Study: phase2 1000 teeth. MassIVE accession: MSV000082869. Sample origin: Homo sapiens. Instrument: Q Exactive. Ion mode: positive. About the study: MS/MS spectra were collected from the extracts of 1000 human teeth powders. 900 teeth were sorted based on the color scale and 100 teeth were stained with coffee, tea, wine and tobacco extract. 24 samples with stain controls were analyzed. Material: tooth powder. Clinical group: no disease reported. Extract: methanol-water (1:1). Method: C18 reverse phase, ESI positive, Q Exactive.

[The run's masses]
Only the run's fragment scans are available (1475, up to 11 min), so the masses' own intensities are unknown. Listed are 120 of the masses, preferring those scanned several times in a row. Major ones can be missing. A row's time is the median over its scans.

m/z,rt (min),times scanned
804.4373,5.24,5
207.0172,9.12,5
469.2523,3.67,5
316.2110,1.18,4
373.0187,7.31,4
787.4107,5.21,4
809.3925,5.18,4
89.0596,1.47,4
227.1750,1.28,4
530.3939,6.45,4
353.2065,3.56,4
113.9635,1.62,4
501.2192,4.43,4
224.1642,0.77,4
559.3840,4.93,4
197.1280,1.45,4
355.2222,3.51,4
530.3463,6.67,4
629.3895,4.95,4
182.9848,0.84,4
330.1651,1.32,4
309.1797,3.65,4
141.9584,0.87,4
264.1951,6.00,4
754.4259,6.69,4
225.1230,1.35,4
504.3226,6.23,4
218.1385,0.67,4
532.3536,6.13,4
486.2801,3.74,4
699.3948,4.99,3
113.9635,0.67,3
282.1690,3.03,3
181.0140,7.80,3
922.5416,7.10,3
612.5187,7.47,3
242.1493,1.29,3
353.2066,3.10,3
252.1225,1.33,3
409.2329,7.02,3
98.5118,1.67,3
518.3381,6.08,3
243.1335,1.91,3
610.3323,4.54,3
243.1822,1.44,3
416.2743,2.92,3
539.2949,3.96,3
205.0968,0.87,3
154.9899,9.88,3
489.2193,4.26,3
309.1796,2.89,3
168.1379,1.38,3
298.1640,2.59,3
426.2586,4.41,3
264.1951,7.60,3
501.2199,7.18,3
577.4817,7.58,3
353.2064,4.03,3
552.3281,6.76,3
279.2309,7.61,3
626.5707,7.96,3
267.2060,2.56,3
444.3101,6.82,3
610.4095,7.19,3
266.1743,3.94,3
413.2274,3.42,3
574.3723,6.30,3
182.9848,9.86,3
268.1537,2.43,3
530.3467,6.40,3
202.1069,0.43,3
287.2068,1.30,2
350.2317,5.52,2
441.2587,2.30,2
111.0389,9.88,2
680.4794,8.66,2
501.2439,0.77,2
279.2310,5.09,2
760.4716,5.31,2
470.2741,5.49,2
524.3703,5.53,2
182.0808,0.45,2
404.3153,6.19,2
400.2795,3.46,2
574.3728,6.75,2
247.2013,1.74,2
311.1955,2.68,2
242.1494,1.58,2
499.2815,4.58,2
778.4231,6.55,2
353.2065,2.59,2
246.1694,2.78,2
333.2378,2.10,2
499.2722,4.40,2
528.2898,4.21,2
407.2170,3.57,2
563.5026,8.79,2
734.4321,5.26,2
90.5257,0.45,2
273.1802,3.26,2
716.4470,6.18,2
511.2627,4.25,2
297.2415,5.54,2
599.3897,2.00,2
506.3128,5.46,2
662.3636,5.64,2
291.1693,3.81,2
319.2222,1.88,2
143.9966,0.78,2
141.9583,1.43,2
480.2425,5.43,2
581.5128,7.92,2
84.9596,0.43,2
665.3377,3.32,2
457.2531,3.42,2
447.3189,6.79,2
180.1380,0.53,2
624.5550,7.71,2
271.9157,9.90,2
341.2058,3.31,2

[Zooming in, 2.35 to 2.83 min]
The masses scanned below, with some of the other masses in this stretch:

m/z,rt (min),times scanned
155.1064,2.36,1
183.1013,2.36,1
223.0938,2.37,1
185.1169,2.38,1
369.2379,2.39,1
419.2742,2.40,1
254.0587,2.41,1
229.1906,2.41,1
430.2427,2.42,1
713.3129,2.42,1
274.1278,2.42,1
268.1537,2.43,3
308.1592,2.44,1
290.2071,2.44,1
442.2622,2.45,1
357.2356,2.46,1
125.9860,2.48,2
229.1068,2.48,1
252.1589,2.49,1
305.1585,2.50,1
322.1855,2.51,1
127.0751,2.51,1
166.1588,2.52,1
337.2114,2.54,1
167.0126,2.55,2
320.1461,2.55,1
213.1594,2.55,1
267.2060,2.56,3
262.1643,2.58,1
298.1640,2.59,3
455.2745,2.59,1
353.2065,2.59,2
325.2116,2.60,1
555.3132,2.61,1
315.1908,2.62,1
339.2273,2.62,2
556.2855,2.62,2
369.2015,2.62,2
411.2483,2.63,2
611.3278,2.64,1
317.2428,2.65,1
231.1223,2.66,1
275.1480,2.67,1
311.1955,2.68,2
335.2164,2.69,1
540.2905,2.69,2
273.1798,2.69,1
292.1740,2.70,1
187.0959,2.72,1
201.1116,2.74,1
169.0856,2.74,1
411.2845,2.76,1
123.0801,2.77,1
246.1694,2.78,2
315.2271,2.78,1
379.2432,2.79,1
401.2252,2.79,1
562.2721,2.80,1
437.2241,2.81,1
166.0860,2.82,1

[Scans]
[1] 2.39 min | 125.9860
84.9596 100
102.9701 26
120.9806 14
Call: Probably not a sample metabolite as such: calcium adduct ion, CaC3H4NO2+. Confidence 0.65.

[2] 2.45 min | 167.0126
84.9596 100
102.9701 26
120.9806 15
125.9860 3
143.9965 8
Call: Reads as inorganic or metal-containing ion. Confidence 0.80.

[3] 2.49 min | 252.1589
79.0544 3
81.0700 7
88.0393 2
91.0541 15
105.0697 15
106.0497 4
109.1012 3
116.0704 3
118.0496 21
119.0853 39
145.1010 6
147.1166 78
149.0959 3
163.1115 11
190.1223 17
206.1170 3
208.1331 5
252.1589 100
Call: Ion formula C14H22NO3+; adduct and structure open. Confidence 0.99.
Peak assignments:
- 81.0700: C6H9+
- 91.0541: C7H7+
- 105.0697: C8H9+
- 106.0497: C3H8NO3+
- 118.0496: C4H8NO3+
- 119.0853: C9H11+
- 145.1010: C11H13+
- 147.1166: C11H15+
- 149.0959: C10H13O+
- 163.1115: C11H15O+ (loss of C3H7NO2)
- 190.1223: C12H16NO+ (loss of C2H6O2)
- 206.1170: C12H16NO2+ (loss of C2H6O)
- 208.1331: C12H18NO2+ (loss of C2H4O)
- 252.1589: C14H22NO3+ (precursor)

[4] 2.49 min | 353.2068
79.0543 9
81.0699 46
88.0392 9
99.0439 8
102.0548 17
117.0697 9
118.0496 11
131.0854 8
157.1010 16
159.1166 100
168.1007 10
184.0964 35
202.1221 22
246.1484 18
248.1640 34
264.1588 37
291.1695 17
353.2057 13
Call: Ion C18H29N2O5+, likely [M+H]+ of C18H28N2O5; structure open. A better scan would help confirm this. Confidence 0.77.
Peak assignments:
- 79.0543: C6H7+
- 81.0699: C6H9+
- 88.0392: C3H6NO2+
- 99.0439: C5H7O2+
- 102.0548: C4H8NO2+
- 117.0697: C9H9+
- 118.0496: C4H8NO3+
- 131.0854: C10H11+
- 157.1010: C12H13+
- 159.1166: C12H15+
- 168.1007: C9H14NO2+
- 184.0964: C9H14NO3+
- 202.1221: C13H16NO+
- 246.1484: C15H20NO2+
- 248.1640: C15H22NO2+
- 264.1588: C15H22NO3+ (loss of C3H7NO2)
- 291.1695: C16H23N2O3+ (loss of C2H6O2)
- 353.2057: C18H29N2O5+ (precursor)

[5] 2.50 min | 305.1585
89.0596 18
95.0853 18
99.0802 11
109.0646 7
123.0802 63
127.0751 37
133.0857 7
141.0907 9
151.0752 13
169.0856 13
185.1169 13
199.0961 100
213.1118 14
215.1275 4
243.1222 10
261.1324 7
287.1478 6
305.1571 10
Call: Ion formula probably C14H25O7+. Confidence 0.82.
Peak assignments:
- 89.0596: C4H9O2+
- 95.0853: C7H11+
- 99.0802: C6H11O+
- 109.0646: C7H9O+
- 123.0802: C8H11O+
- 127.0751: C7H11O2+
- 133.0857: C6H13O3+
- 141.0907: C8H13O2+
- 151.0752: C9H11O2+
- 169.0856: C9H13O3+
- 185.1169: C10H17O3+
- 199.0961: C10H15O4+
- 213.1118: C11H17O4+ (loss of C3H8O3)
- 215.1275: C11H19O4+ (loss of C3H6O3)
- 243.1222: C12H19O5+ (loss of C2H6O2)
- 261.1324: C12H21O6+ (loss of C2H4O)
- 287.1478: C14H23O6+ (loss of H2O)
- 305.1571: C14H25O7+ (precursor)

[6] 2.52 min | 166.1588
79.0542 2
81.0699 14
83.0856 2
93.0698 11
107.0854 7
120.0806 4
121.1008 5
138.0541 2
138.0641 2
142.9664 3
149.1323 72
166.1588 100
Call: Ion formula C11H20N+; adduct and structure open. Confidence 0.99.
Peak assignments:
- 81.0699: C6H9+ (loss of C5H11N)
- 93.0698: C7H9+ (loss of C4H11N)
- 107.0854: C8H11+ (loss of C3H9N)
- 121.1008: C9H13+ (loss of C2H7N)
- 149.1323: C11H17+ (loss of NH3)
- 166.1588: C11H20N+ (precursor)

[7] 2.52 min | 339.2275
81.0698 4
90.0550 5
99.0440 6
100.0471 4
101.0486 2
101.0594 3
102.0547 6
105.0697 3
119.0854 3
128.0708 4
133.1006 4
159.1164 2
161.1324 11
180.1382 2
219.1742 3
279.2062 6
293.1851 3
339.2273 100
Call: Ion formula probably C18H31N2O4+. Confidence 0.69.
Peak assignments:
- 81.0698: C6H9+
- 90.0550: C3H8NO2+
- 99.0440: C5H7O2+
- 101.0594: C5H9O2+
- 102.0547: C4H8NO2+
- 105.0697: C8H9+
- 119.0854: C9H11+
- 128.0708: C6H10NO2+
- 133.1006: C10H13+
- 159.1164: C12H15+
- 161.1324: C12H17+
- 180.1382: C11H18NO+
- 219.1742: C15H23O+
- 279.2062: C16H27N2O2+ (loss of C2H4O2)
- 293.1851: C16H25N2O3+ (loss of C2H6O)
- 339.2273: C18H31N2O4+ (precursor)

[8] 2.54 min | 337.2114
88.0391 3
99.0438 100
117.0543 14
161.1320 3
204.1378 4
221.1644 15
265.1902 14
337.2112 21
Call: Ion C18H29N2O4+, likely [M+H]+ of C18H28N2O4; structure open. Confidence 0.86. Likely class: Carboxylic acids and derivatives.
Peak assignments:
- 99.0438: C5H7O2+
- 117.0543: C5H9O3+
- 204.1378: C13H18NO+
- 221.1644: C13H21N2O+
- 265.1902: C15H25N2O2+ (loss of C3H4O2)
- 337.2112: C18H29N2O4+ (precursor)

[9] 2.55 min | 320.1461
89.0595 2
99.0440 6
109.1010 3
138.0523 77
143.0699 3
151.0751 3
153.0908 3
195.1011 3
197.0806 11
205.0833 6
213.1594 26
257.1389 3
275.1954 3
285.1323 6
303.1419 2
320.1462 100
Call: Ion C15H23NNaO5+, likely [M+Na]+ of C15H23NO5; structure open. Confidence 0.98.
Peak assignments:
- 99.0440: C5H7O2+
- 138.0523: C5H9NNaO2+
- 197.0806: C10H13O4+
- 205.0833: C10H14NaO3+
- 257.1389: C13H21O5+ (loss of C2H2NNa)
- 320.1462: C15H23NNaO5+ (precursor)

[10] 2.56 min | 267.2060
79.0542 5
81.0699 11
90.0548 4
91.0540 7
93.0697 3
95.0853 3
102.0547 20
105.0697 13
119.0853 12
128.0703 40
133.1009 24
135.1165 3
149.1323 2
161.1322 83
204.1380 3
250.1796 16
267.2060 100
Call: Ion formula C15H27N2O2+; adduct and structure open. Confidence 0.99.
Peak assignments:
- 79.0542: C6H7+
- 81.0699: C6H9+
- 90.0548: C3H8NO2+
- 91.0540: C7H7+
- 102.0547: C4H8NO2+
- 105.0697: C8H9+
- 119.0853: C9H11+
- 128.0703: C6H10NO2+
- 133.1009: C10H13+
- 161.1322: C12H17+
- 204.1380: C13H18NO+
- 250.1796: C15H24NO2+ (loss of NH3)
- 267.2060: C15H27N2O2+ (precursor)

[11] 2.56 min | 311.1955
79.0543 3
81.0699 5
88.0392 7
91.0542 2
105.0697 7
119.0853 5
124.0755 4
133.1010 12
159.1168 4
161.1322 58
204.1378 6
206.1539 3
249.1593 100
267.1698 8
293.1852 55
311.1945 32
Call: Ion C16H27N2O4+, likely [M+H]+ of C16H26N2O4; structure open. Confidence 0.92.
Peak assignments:
- 81.0699: C6H9+
- 88.0392: C3H6NO2+
- 105.0697: C8H9+
- 119.0853: C9H11+
- 133.1010: C10H13+
- 161.1322: C12H17+
- 204.1378: C13H18NO+
- 249.1593: C14H21N2O2+ (loss of C2H6O2)
- 267.1698: C14H23N2O3+ (loss of C2H4O)
- 293.1852: C16H25N2O3+ (loss of H2O)
- 311.1945: C16H27N2O4+ (precursor)

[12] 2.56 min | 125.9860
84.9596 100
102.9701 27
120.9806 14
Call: Probably not a sample metabolite as such: calcium adduct ion, CaC3H4NO2+. Confidence 0.65.

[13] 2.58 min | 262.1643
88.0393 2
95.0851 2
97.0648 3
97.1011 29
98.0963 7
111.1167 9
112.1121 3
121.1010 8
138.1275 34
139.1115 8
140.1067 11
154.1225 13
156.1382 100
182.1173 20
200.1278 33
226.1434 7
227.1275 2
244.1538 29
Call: Ion formula C12H24NO5+; adduct and structure open. Confidence 1.00.
Peak assignments:
- 97.1011: C7H13+
- 98.0963: C6H12N+
- 111.1167: C8H15+
- 121.1010: C9H13+
- 138.1275: C9H16N+
- 139.1115: C9H15O+
- 140.1067: C8H14NO+
- 154.1225: C9H16NO+
- 156.1382: C9H18NO+
- 182.1173: C10H16NO2+
- 200.1278: C10H18NO3+ (loss of C2H6O2)
- 226.1434: C12H20NO3+ (loss of 2 H2O)
- 244.1538: C12H22NO4+ (loss of H2O)

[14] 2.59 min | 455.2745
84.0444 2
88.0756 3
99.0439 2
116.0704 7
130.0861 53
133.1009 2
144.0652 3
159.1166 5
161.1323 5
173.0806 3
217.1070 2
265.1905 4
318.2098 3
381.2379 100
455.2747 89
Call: Fragments with one fitting formula: 161.1323 C12H17+, 130.0861 C6H12NO2+, 116.0704 C5H10NO2+. Tentative formulas, best first: C23H39N2O7+ 0.35. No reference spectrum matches.

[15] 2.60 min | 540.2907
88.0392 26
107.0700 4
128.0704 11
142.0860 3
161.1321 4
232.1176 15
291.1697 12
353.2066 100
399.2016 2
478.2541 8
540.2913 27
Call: Ion C26H42N3O9+, likely [M+H]+ of C26H41N3O9; structure open. Another ion of the same compound would help confirm this. Confidence 0.79.
Peak assignments:
- 88.0392: C3H6NO2+
- 128.0704: C6H10NO2+
- 232.1176: C10H18NO5+
- 291.1697: C16H23N2O3+
- 353.2066: C18H29N2O5+
- 478.2541: C24H36N3O7+ (loss of C2H6O2)
- 540.2913: C26H42N3O9+ (precursor)

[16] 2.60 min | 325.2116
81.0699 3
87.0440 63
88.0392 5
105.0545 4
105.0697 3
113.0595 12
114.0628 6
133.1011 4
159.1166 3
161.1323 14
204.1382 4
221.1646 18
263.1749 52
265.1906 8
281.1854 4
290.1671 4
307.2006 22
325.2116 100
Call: Ion C17H29N2O4+, likely [M+H]+ of C17H28N2O4; structure open. Confidence 0.79.
Peak assignments:
- 81.0699: C6H9+
- 87.0440: C4H7O2+
- 88.0392: C3H6NO2+
- 105.0545: C4H9O3+
- 105.0697: C8H9+
- 113.0595: C6H9O2+
- 133.1011: C10H13+
- 159.1166: C12H15+
- 161.1323: C12H17+
- 204.1382: C13H18NO+
- 221.1646: C13H21N2O+
- 263.1749: C15H23N2O2+ (loss of C2H6O2)
- 265.1906: C15H25N2O2+ (loss of C2H4O2)
- 281.1854: C15H25N2O3+ (loss of C2H4O)
- 307.2006: C17H27N2O3+ (loss of H2O)
- 325.2116: C17H29N2O4+ (precursor)

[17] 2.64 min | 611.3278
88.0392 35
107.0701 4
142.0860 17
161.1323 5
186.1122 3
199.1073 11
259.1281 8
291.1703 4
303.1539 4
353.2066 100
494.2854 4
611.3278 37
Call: Fragments with one fitting formula: 161.1323 C12H17+, 142.0860 C7H12NO2+, 88.0392 C3H6NO2+. Tentative formulas, best first: C32H48N2NaO8+ 0.11. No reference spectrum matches.

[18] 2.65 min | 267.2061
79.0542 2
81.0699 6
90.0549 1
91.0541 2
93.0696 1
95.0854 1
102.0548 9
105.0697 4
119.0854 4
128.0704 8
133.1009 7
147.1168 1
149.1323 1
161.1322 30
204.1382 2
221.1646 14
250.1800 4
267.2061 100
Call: Ion formula C15H27N2O2+; adduct and structure open. Confidence 0.99.
Peak assignments:
- 79.0542: C6H7+
- 81.0699: C6H9+
- 90.0549: C3H8NO2+
- 91.0541: C7H7+
- 102.0548: C4H8NO2+
- 105.0697: C8H9+
- 119.0854: C9H11+
- 128.0704: C6H10NO2+
- 133.1009: C10H13+
- 147.1168: C11H15+
- 161.1322: C12H17+
- 204.1382: C13H18NO+
- 221.1646: C13H21N2O+ (loss of C2H6O)
- 250.1800: C15H24NO2+ (loss of NH3)
- 267.2061: C15H27N2O2+ (precursor)

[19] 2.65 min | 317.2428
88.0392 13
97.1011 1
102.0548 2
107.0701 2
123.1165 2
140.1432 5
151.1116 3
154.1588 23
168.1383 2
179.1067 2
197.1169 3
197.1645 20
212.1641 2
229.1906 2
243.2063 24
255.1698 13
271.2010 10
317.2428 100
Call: Ion C16H33N2O4+, likely [M+H]+ of C16H32N2O4; structure open. Confidence 0.83.
Peak assignments:
- 88.0392: C3H6NO2+
- 97.1011: C7H13+
- 102.0548: C4H8NO2+
- 107.0701: C4H11O3+
- 123.1165: C9H15+
- 140.1432: C9H18N+
- 151.1116: C10H15O+
- 154.1588: C10H20N+
- 168.1383: C10H18NO+
- 197.1645: C11H21N2O+
- 212.1641: C12H22NO2+
- 229.1906: C12H25N2O2+ (loss of C4H8O2)
- 243.2063: C13H27N2O2+ (loss of C3H6O2)
- 255.1698: C13H23N2O3+
- 271.2010: C14H27N2O3+ (loss of C2H6O)
- 317.2428: C16H33N2O4+ (precursor)

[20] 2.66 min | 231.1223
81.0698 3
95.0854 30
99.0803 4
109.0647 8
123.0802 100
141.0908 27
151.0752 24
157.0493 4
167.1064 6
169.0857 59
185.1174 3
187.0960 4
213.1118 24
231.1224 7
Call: Ion C11H19O5+, likely [M+H]+ of C11H18O5; structure open. Confidence 0.84.
Peak assignments:
- 95.0854: C7H11+
- 109.0647: C7H9O+
- 123.0802: C8H11O+
- 141.0908: C8H13O2+ (loss of C3H6O3)
- 151.0752: C9H11O2+
- 167.1064: C10H15O2+ (loss of CH2O2 + H2O)
- 169.0857: C9H13O3+ (loss of C2H6O2)
- 187.0960: C9H15O4+ (loss of C2H4O)
- 213.1118: C11H17O4+ (loss of H2O)
- 231.1224: C11H19O5+ (precursor)

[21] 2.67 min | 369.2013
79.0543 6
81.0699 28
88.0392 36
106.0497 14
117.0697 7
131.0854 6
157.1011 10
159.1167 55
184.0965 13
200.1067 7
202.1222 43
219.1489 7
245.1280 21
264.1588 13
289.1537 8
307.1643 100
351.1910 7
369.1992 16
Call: Ion C18H29N2O6+, likely [M+H]+ of C18H28N2O6; structure open. Confidence 0.78.
Peak assignments:
- 79.0543: C6H7+
- 81.0699: C6H9+
- 88.0392: C3H6NO2+
- 106.0497: C3H8NO3+
- 117.0697: C9H9+
- 131.0854: C10H11+
- 157.1011: C12H13+
- 159.1167: C12H15+
- 184.0965: C9H14NO3+
- 200.1067: C13H14NO+
- 202.1222: C13H16NO+
- 219.1489: C13H19N2O+
- 264.1588: C15H22NO3+
- 289.1537: C16H21N2O3+
- 307.1643: C16H23N2O4+ (loss of C2H6O2)
- 351.1910: C18H27N2O5+ (loss of H2O)
- 369.1992: C18H29N2O6+ (precursor)

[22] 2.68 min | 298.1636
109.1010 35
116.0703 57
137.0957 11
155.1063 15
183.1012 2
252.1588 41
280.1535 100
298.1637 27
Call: Appears at about the same time as scan 9, and the two masses fit one molecule, C15H23NO5, as [M+Na]+ there and [M+H]+ here. So this ion is probably C15H24NO5+.
Candidates for C15H23NO5 [M+H]+, with the chance of each:
- CC1(C(=O)N2CCCC2C(=O)O)CCC(C(=O)O)C1(C)C: 15%
- CC1(C(=O)O)CCC(C(=O)N2CCCC2C(=O)O)C1(C)C (in silico): 13%
- other: 72%
Peak assignments:
- 109.1010: C8H13+
- 116.0703: C5H10NO2+
- 137.0957: C9H13O+
- 155.1063: C9H15O2+
- 252.1588: C14H22NO3+ (loss of CH2O2)
- 280.1535: C15H22NO4+ (loss of H2O)
- 298.1637: C15H24NO5+ (precursor)

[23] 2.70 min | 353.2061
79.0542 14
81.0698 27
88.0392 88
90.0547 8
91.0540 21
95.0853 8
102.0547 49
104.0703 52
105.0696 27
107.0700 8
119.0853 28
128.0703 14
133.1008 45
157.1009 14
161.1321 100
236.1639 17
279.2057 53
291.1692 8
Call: Ion formula probably C18H29N2O5+. Confidence 0.87.
Peak assignments:
- 79.0542: C6H7+
- 81.0698: C6H9+
- 88.0392: C3H6NO2+
- 90.0547: C3H8NO2+
- 91.0540: C7H7+
- 95.0853: C7H11+
- 102.0547: C4H8NO2+
- 104.0703: C4H10NO2+
- 105.0696: C8H9+
- 107.0700: C4H11O3+
- 119.0853: C9H11+
- 128.0703: C6H10NO2+
- 133.1008: C10H13+
- 157.1009: C12H13+
- 161.1321: C12H17+
- 236.1639: C14H22NO2+
- 279.2057: C16H27N2O2+ (loss of C2H2O3)
- 291.1692: C16H23N2O3+ (loss of C2H6O2)

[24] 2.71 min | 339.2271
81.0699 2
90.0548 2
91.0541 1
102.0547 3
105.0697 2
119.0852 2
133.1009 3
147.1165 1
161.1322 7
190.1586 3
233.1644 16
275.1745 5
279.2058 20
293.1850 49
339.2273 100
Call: Ion C18H31N2O4+, likely [M+H]+ of C18H30N2O4; structure open. Confidence 0.97.
Peak assignments:
- 81.0699: C6H9+
- 90.0548: C3H8NO2+
- 102.0547: C4H8NO2+
- 133.1009: C10H13+
- 161.1322: C12H17+
- 190.1586: C13H20N+
- 233.1644: C14H21N2O+
- 275.1745: C16H23N2O2+
- 279.2058: C16H27N2O2+ (loss of C2H4O2)
- 293.1850: C16H25N2O3+ (loss of C2H6O)
- 339.2273: C18H31N2O4+ (precursor)

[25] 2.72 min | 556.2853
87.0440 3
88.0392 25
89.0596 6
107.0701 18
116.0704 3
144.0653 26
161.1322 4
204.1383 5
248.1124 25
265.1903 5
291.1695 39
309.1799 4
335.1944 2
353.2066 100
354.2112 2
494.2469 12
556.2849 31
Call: Neutral losses: C8H13NO5 to 353.2066. Fragments with one fitting formula: 144.0653 C6H10NO3+, 107.0701 C4H11O3+, 89.0596 C4H9O2+, 88.0392 C3H6NO2+. Tentative formulas, best first: C26H42N3O10+ 0.09. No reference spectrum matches.

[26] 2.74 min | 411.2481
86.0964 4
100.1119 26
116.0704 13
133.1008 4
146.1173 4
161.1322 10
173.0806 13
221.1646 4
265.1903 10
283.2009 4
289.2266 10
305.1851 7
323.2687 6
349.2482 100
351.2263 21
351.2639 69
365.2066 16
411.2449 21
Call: Neutral losses: C2H6O to 365.2066, C2H4O2 to 351.2263, C6H10O4 to 265.1903. Tentative formulas, best first: C21H35N2O6+ 0.65. If C21H35N2O6+: fragment formulas: 365.2066 C19H29N2O5+, 351.2263 C19H31N2O4+, 349.2482 C20H33N2O3+, 323.2687 C19H35N2O2+, 305.1851 C17H25N2O3+, 289.2266 C18H29N2O+, 265.1903 C15H25N2O2+, 173.0806 C8H13O4+, 161.1322 C12H17+, 116.0704 C5H10NO2+, 100.1119 C6H14N+. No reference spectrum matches.

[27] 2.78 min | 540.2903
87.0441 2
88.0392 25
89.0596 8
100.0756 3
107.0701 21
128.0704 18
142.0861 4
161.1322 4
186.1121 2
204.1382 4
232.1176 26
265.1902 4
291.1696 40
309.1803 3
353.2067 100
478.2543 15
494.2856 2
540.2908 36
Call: Ion C26H42N3O9+, likely [M+H]+ of C26H41N3O9; structure open. Confidence 0.90. Likely class: Carboxylic acids and derivatives. Another ion of the same compound would help confirm this.
Peak assignments:
- 88.0392: C3H6NO2+
- 89.0596: C4H9O2+
- 107.0701: C4H11O3+
- 128.0704: C6H10NO2+
- 232.1176: C10H18NO5+
- 265.1902: C15H25N2O2+
- 291.1696: C16H23N2O3+
- 353.2067: C18H29N2O5+
- 478.2543: C24H36N3O7+ (loss of C2H6O2)
- 540.2908: C26H42N3O9+ (precursor)

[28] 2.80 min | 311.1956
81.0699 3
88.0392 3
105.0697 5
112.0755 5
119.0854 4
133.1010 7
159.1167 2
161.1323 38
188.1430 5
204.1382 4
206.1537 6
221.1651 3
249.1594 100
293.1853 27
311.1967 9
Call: Ion C16H27N2O4+, likely [M+H]+ of C16H26N2O4; structure open. Confidence 0.92.
Peak assignments:
- 105.0697: C8H9+
- 112.0755: C6H10NO+
- 119.0854: C9H11+
- 133.1010: C10H13+
- 161.1323: C12H17+
- 188.1430: C13H18N+
- 204.1382: C13H18NO+
- 206.1537: C13H20NO+
- 249.1594: C14H21N2O2+ (loss of C2H6O2)
- 293.1853: C16H25N2O3+ (loss of H2O)
- 311.1967: C16H27N2O4+ (precursor)

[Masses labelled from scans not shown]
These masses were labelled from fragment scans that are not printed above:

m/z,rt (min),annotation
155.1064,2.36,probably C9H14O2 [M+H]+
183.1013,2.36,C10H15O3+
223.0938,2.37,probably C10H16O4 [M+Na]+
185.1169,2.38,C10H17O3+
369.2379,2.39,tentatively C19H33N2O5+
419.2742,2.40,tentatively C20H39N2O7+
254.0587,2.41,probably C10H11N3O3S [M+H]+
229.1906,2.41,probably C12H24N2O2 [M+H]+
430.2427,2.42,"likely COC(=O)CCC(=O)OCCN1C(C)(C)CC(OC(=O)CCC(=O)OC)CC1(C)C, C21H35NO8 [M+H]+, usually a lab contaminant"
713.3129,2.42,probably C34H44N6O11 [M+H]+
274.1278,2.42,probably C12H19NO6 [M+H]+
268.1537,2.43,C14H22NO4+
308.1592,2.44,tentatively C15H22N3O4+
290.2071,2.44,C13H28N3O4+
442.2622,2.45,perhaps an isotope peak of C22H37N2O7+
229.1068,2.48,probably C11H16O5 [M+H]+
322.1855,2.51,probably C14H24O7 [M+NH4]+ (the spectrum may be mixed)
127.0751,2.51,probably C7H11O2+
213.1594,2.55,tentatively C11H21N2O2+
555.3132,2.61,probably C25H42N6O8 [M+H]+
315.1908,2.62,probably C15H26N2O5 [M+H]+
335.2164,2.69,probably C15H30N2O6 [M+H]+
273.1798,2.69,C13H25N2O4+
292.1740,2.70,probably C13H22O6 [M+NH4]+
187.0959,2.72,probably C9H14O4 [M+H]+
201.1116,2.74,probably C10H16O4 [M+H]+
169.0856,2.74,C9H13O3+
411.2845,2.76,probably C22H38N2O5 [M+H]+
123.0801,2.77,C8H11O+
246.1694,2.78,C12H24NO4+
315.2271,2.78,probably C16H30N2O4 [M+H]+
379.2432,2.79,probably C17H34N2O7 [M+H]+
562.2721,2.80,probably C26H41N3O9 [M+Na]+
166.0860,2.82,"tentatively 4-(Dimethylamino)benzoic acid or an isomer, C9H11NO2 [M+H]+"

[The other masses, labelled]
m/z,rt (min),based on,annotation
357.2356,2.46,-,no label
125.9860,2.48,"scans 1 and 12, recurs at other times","probably a calcium adduct ion (perhaps background, or a peak's tail)"
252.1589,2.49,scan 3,C14H22NO3+
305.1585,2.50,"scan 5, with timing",probably [M+H]+ of the molecule that gives 322.1855 (C14H24O7)
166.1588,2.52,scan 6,C11H20N+
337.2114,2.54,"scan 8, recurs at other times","probably C18H28N2O4 [M+H]+ (perhaps background, or a peak's tail)"
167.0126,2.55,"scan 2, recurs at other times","probably an inorganic or metal-containing ion (perhaps background, or a peak's tail)"
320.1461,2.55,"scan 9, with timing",probably [M+Na]+ of the molecule that gives 298.1640 (C15H23NO5)
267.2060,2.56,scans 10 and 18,C15H27N2O2+
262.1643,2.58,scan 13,C12H24NO5+
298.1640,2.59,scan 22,probably C15H23NO5 [M+H]+
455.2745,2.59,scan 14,no label
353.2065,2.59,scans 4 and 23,probably C18H28N2O5 [M+H]+
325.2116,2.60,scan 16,probably C17H28N2O4 [M+H]+
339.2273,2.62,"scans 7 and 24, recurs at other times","probably C18H30N2O4 [M+H]+ (perhaps background, or a peak's tail)"
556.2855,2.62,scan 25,no label
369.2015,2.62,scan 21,probably C18H28N2O6 [M+H]+
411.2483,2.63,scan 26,no label
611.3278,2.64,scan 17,no label
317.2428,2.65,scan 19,probably C16H32N2O4 [M+H]+
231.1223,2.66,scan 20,probably C11H18O5 [M+H]+
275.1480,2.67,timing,probably [M+H]+ of the molecule that gives 292.1740 (C13H22O6)
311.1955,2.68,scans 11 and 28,probably C16H26N2O4 [M+H]+
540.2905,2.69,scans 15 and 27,probably C26H41N3O9 [M+H]+
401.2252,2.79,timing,probably [M+Na]+ of the molecule that gives 379.2432 (C17H34N2O7)
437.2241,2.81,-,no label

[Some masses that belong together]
- At 2.51 min, 2 masses probably come from one molecule, C14H24O7: 322.1855 [M+NH4]+ and 305.1585 [M+H]+.
- At 2.59 min, 2 masses probably come from one molecule, C15H23NO5: 298.1640 [M+H]+ and 320.1461 [M+Na]+.
- At 2.70 min, 2 masses probably come from one molecule, C13H22O6: 292.1740 [M+NH4]+ and 275.1480 [M+H]+.
- At 2.79 min, 2 masses probably come from one molecule, C17H34N2O7: 379.2432 [M+H]+ and 401.2252 [M+Na]+.